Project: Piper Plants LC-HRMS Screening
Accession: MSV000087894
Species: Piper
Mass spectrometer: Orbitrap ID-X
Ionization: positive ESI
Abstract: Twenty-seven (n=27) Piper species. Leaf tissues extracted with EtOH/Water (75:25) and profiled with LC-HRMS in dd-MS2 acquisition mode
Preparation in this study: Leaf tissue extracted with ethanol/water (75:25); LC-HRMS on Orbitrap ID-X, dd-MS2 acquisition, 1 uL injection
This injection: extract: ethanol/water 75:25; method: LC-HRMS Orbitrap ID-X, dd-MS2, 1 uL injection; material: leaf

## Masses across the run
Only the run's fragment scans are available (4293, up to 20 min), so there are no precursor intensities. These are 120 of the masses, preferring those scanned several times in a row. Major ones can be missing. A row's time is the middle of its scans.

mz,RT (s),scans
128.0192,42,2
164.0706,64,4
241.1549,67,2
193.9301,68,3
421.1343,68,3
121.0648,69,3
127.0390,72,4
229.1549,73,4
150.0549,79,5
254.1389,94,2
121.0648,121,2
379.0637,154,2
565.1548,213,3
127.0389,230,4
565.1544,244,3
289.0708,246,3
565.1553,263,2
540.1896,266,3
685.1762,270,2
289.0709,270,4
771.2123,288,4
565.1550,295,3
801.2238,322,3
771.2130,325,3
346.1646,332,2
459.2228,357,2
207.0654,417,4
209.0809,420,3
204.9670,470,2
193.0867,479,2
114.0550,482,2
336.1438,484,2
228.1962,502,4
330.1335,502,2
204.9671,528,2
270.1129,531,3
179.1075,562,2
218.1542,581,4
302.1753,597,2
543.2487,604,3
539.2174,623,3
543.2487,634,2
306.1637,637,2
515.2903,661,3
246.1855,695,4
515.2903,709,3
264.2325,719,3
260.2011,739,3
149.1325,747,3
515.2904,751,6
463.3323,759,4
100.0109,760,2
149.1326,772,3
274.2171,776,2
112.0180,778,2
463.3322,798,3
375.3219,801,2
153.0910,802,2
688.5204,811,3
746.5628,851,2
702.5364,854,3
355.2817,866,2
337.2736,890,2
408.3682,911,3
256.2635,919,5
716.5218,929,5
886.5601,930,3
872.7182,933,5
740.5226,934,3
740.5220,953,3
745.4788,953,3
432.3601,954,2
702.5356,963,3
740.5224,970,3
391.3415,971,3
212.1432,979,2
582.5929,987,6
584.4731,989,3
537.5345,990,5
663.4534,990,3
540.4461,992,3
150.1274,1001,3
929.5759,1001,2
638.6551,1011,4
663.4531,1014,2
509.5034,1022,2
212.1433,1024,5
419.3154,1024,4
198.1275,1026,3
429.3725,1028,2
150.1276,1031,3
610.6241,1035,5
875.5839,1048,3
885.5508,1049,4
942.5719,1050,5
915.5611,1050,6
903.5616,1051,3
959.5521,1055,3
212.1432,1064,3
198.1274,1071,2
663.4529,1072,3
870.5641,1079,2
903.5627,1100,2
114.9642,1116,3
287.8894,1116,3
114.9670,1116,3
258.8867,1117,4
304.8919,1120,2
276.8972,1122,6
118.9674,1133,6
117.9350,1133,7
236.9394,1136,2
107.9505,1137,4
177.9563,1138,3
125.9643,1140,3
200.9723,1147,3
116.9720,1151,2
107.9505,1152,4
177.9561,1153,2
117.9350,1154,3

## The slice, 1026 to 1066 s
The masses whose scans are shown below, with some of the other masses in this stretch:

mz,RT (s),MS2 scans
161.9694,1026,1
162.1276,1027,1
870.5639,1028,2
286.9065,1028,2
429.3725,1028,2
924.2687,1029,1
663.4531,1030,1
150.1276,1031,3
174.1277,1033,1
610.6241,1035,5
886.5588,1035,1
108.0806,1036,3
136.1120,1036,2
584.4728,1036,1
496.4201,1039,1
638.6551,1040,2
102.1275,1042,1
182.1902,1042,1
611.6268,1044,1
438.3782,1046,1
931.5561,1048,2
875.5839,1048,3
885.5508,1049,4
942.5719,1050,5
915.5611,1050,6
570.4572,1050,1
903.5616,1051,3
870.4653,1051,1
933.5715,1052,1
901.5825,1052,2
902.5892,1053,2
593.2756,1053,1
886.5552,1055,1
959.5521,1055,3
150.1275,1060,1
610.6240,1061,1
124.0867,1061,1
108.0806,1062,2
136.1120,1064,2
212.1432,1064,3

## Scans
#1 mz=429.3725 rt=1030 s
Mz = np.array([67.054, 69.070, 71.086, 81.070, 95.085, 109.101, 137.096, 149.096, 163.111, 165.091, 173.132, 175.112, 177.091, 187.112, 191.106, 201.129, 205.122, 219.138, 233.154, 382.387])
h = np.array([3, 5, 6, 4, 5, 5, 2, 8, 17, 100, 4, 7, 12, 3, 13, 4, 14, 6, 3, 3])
Composition C29H49O2+; not identified further. Estimated probability 0.99. Class: Prenol lipids.
Peaks: 69.070 = C5H9+; 71.086 = C5H11+; 95.085 = C7H11+; 109.101 = C8H13+; 149.096 = C10H13O+; 163.111 = C11H15O+; 165.091 = C10H13O2+; 175.112 = C12H15O+; 177.091 = C11H13O2+; 191.106 = C12H15O2+; 205.122 = C13H17O2+; 219.138 = C14H19O2+

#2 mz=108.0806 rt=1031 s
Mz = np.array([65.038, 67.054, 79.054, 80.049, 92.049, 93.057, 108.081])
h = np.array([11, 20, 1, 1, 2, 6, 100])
Composition C7H10N+; not identified further. Estimated probability 1.00. Class: Pyridines and derivatives.
Peaks: 65.038 = C5H5+ loss of C2H5N; 67.054 = C5H7+ loss of C2H3N; 79.054 = C6H7+ loss of CH3N; 80.049 = C5H6N+ loss of C2H4; 92.049 = C6H6N+ loss of CH4; 93.057 = C6H7N+•; 108.081 = C7H10N+ precursor

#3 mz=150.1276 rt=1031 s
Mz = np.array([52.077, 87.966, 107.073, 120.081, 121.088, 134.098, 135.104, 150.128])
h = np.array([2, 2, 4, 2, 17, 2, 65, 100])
Composition C10H16N+; not identified further. Estimated probability 1.00.
Peaks: 121.088 = C8H11N+•; 135.104 = C9H13N+•; 150.128 = C10H16N+ precursor

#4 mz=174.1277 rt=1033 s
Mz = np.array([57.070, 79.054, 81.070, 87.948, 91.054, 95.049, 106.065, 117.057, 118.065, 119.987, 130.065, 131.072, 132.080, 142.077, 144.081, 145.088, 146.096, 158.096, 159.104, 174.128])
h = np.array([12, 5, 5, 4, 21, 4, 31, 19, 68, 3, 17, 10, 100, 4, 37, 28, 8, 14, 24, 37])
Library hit: 2,2,4-Trimethyl-1,2-dihydroquinoline; C12H15N; [M+H]+; CC1=CC(C)(C)Nc2ccccc21. Compound class: Organoheterocyclic compounds / Quinolines and derivatives.
Peaks: 57.070 = C4H9+; 79.054 = C6H7+ loss of C6H9N; 91.054 = C7H7+ loss of C5H9N; 106.065 = C7H8N+ loss of C5H8; 117.057 = C8H7N+•; 118.065 = C8H8N+ loss of C4H8; 130.065 = C9H8N+ loss of C3H8; 132.080 = C9H10N+ loss of C3H6; 144.081 = C10H10N+ loss of C2H6; 145.088 = C10H11N+•; 146.096 = C10H12N+ loss of C2H4; 158.096 = C11H12N+ loss of CH4; 159.104 = C11H13N+•; 174.128 = C12H16N+ precursor

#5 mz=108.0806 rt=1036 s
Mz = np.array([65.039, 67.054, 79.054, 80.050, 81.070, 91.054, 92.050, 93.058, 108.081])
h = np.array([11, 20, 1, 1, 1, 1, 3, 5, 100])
Composition C7H10N+; not identified further. Estimated probability 1.00.
Peaks: 65.039 = C5H5+ loss of C2H5N; 67.054 = C5H7+ loss of C2H3N; 79.054 = C6H7+ loss of CH3N; 80.050 = C5H6N+ loss of C2H4; 81.070 = C6H9+ loss of HCN; 92.050 = C6H6N+ loss of CH4; 93.058 = C6H7N+•; 108.081 = C7H10N+ precursor

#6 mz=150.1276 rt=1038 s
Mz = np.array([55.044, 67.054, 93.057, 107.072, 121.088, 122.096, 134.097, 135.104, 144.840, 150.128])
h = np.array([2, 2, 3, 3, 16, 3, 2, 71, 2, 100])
Composition C10H16N+; not identified further. Estimated probability 1.00.
Peaks: 121.088 = C8H11N+•; 135.104 = C9H13N+•; 150.128 = C10H16N+ precursor

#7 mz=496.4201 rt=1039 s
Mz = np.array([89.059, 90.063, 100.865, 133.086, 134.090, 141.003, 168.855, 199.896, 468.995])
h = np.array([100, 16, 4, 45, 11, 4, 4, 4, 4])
Best ion formula, uncertain: C26H58NO7+. Estimated probability 0.66.
Possible structures for C26H54O7 [M+NH4]+ (probability): 3,6,9,12,15,18-Hexaoxadotriacontan-1-ol, CCCCCCCCCCCCCCOCCOCCOCCOCCOCCOCCO: 0.38; none of these: 0.62

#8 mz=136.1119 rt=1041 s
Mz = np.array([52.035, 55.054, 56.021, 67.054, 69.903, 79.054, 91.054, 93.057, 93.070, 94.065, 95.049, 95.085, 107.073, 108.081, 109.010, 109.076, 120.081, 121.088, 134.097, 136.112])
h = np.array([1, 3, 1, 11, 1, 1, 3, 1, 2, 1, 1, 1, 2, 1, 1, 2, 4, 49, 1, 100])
Composition C9H14N+; not identified further. Estimated probability 1.00.
Peaks: 55.054 = C4H7+ loss of C5H7N; 67.054 = C5H7+ loss of C4H7N; 91.054 = C7H7+ loss of C2H7N; 93.070 = C7H9+ loss of C2H5N; 120.081 = C8H10N+ loss of CH4; 121.088 = C8H11N+•; 136.112 = C9H14N+ precursor

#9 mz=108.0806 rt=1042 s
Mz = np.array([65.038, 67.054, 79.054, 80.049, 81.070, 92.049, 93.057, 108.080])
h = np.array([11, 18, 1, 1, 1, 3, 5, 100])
Composition C7H10N+; not identified further. Estimated probability 1.00. Class: Pyridines and derivatives.
Peaks: 65.038 = C5H5+ loss of C2H5N; 67.054 = C5H7+ loss of C2H3N; 79.054 = C6H7+ loss of CH3N; 80.049 = C5H6N+ loss of C2H4; 92.049 = C6H6N+ loss of CH4; 93.057 = C6H7N+•; 108.080 = C7H10N+ precursor

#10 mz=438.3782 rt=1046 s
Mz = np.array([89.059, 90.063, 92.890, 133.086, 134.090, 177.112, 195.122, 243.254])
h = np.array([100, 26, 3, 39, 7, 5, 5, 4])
Likely formula C23H48O6 ([M+NH4]+, ion C23H52NO6+). Estimated probability 0.89. Class: Organooxygen compounds.
Peaks: 195.122 = C8H19O5+
Possible structures for C23H48O6 [M+NH4]+ (probability): 2-[2-[2-[2-(2-tridecoxyethoxy)ethoxy]ethoxy]ethoxy]ethanol, CCCCCCCCCCCCCOCCOCCOCCOCCOCCO: 0.10; CCCCCCCCCCCC(C)OCCOCCOCCOCCOCCO (in silico): 0.07; none of these: 0.83

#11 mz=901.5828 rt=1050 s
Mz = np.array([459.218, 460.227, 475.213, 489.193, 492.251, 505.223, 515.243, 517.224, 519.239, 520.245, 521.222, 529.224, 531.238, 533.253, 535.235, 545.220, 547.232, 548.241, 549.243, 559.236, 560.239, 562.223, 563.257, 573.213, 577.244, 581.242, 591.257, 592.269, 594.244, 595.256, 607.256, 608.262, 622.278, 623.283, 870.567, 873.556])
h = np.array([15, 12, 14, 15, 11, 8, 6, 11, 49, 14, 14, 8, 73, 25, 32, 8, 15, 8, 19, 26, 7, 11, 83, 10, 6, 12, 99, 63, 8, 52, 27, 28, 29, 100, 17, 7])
Best ion formula, uncertain: C56H77N4O6+. Estimated probability 0.70. Class: Tetrapyrroles and derivatives.
Peaks: 459.218 = C30H27N4O+; 460.227 = C32H30NO2+; 475.213 = C30H27N4O2+; 505.223 = C31H29N4O3+; 519.239 = C32H31N4O3+; 531.238 = C33H31N4O3+; 533.253 = C33H33N4O3+; 547.232 = C33H31N4O4+; 559.236 = C36H33NO5+•; 562.223 = C35H32NO6+; 577.244 = C34H33N4O5+; 591.257 = C35H35N4O5+; 592.269 = C37H38NO6+; 595.256 = C34H35N4O6+; 607.256 = C35H35N4O6+; 608.262 = C35H36N4O6+•; 622.278 = C36H38N4O6+•; 623.283 = C36H39N4O6+; 870.567 = C55H74N4O5+•
Possible structures for C56H76N4O6 [M+H]+ (probability): C=CC1=C(C)C2=NC1=CC1=NC(=CC3=C(C)C4=C(O)C(OC)(C(=O)OC)C(=C5NC(=C2)C(C)C5CCC(=O)OCC=C(C)CCCC(C)CCCC(C)CCCC(C)C)C4=N3)C(CC)=C1C: 0.10; none of these: 0.90

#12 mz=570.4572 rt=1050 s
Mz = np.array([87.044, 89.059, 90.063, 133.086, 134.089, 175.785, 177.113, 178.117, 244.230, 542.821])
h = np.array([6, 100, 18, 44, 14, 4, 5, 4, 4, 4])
Likely formula C29H60O9 ([M+NH4]+, ion C29H64NO9+). Estimated probability 0.94.
Peaks: 87.044 = C4H7O2+; 89.059 = C4H9O2+; 133.086 = C6H13O3+; 177.113 = C8H17O4+
Possible structures for C29H60O9 [M+NH4]+ (probability): CCCCCCCCCCCC(C)OCCOCCOCCOCCOCCOCCOCCOCCO: 0.26; CCCCCCCCCCCCCOCCOCCOCCOCCOCCOCCOCCOCCO: 0.14; CCCCCCCCCCC(CC)OCCOCCOCCOCCOCCOCCOCCOCCO (in silico): 0.04; CCCCCCC(CCCCCC)OCCOCCOCCOCCOCCOCCOCCOCCO (in silico): 0.03; none of these: 0.53

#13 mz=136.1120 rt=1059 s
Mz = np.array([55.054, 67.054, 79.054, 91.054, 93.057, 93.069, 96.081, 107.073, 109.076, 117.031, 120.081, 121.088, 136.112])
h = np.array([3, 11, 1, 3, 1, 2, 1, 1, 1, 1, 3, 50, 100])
Composition C9H14N+; not identified further. Estimated probability 1.00.
Peaks: 55.054 = C4H7+ loss of C5H7N; 67.054 = C5H7+ loss of C4H7N; 91.054 = C7H7+ loss of C2H7N; 120.081 = C8H10N+ loss of CH4; 121.088 = C8H11N+•; 136.112 = C9H14N+ precursor

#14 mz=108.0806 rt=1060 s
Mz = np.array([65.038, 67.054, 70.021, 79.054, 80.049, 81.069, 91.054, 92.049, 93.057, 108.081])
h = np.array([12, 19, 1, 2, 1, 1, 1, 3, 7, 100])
Composition C7H10N+; not identified further. Estimated probability 1.00. Class: Pyridines and derivatives.
Peaks: 65.038 = C5H5+ loss of C2H5N; 67.054 = C5H7+ loss of C2H3N; 79.054 = C6H7+ loss of CH3N; 80.049 = C5H6N+ loss of C2H4; 81.069 = C6H9+ loss of HCN; 92.049 = C6H6N+ loss of CH4; 93.057 = C6H7N+•; 108.081 = C7H10N+ precursor

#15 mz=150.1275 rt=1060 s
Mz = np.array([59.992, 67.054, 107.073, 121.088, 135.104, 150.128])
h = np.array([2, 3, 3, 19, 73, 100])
Composition C10H16N+; not identified further. Estimated probability 1.00.
Peaks: 121.088 = C8H11N+•; 135.104 = C9H13N+•; 150.128 = C10H16N+ precursor

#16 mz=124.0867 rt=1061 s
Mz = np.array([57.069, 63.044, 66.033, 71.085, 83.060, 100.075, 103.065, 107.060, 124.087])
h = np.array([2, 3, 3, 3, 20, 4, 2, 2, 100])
Composition C6H10N3+; not identified further. Estimated probability 0.99.
Peaks: 57.069 = C4H9+ loss of C2HN3; 66.033 = C4H4N+ loss of C2H6N2; 83.060 = C4H7N2+ loss of C2H3N; 107.060 = C6H7N2+ loss of NH3; 124.087 = C6H10N3+ precursor

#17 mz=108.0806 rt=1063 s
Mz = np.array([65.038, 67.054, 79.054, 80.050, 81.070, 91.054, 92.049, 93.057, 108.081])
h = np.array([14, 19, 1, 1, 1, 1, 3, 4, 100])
Composition C7H10N+; not identified further. Estimated probability 1.00. Class: Pyridines and derivatives.
Peaks: 65.038 = C5H5+ loss of C2H5N; 67.054 = C5H7+ loss of C2H3N; 79.054 = C6H7+ loss of CH3N; 80.050 = C5H6N+ loss of C2H4; 92.049 = C6H6N+ loss of CH4; 93.057 = C6H7N+•; 108.081 = C7H10N+ precursor

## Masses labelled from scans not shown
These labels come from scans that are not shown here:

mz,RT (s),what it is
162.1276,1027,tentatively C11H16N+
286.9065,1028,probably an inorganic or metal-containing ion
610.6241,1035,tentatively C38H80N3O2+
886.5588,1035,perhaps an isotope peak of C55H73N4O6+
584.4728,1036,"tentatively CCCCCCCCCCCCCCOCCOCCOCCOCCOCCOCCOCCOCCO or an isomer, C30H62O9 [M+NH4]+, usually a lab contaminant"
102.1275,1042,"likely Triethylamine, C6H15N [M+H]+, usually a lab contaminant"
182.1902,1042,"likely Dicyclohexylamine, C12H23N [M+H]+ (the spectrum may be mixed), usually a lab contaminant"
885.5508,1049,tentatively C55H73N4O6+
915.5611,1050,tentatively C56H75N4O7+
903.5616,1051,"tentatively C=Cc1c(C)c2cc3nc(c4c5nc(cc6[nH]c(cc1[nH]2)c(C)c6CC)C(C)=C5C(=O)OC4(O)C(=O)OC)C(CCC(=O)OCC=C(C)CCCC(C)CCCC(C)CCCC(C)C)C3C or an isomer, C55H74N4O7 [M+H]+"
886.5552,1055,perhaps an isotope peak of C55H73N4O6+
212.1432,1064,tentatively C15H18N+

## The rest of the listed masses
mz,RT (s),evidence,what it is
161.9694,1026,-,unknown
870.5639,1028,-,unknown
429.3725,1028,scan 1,C29H49O2+
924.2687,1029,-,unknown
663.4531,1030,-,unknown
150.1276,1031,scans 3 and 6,C10H16N+
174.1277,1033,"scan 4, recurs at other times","putatively 2,2,4-Trimethyl-1,2-dihydroquinoline, C12H15N [M+H]+, usually a lab contaminant (perhaps background, or a peak's tail)"
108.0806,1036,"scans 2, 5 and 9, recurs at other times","C7H10N+ (perhaps background, or a peak's tail)"
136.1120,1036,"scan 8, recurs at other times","C9H14N+ (perhaps background, or a peak's tail)"
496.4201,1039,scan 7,tentatively C26H58NO7+
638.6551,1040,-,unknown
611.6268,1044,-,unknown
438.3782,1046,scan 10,probably C23H48O6 [M+NH4]+
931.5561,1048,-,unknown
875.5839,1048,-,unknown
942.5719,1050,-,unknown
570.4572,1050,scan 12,probably C29H60O9 [M+NH4]+
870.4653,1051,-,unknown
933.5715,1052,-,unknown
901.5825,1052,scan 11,tentatively C56H77N4O6+
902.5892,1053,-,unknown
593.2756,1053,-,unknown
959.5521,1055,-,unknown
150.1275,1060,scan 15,C10H16N+
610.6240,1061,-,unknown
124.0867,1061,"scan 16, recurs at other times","C6H10N3+ (perhaps background, or a peak's tail)"
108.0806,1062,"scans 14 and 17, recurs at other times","C7H10N+ (perhaps background, or a peak's tail)"
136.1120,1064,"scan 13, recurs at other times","C9H14N+ (perhaps background, or a peak's tail)"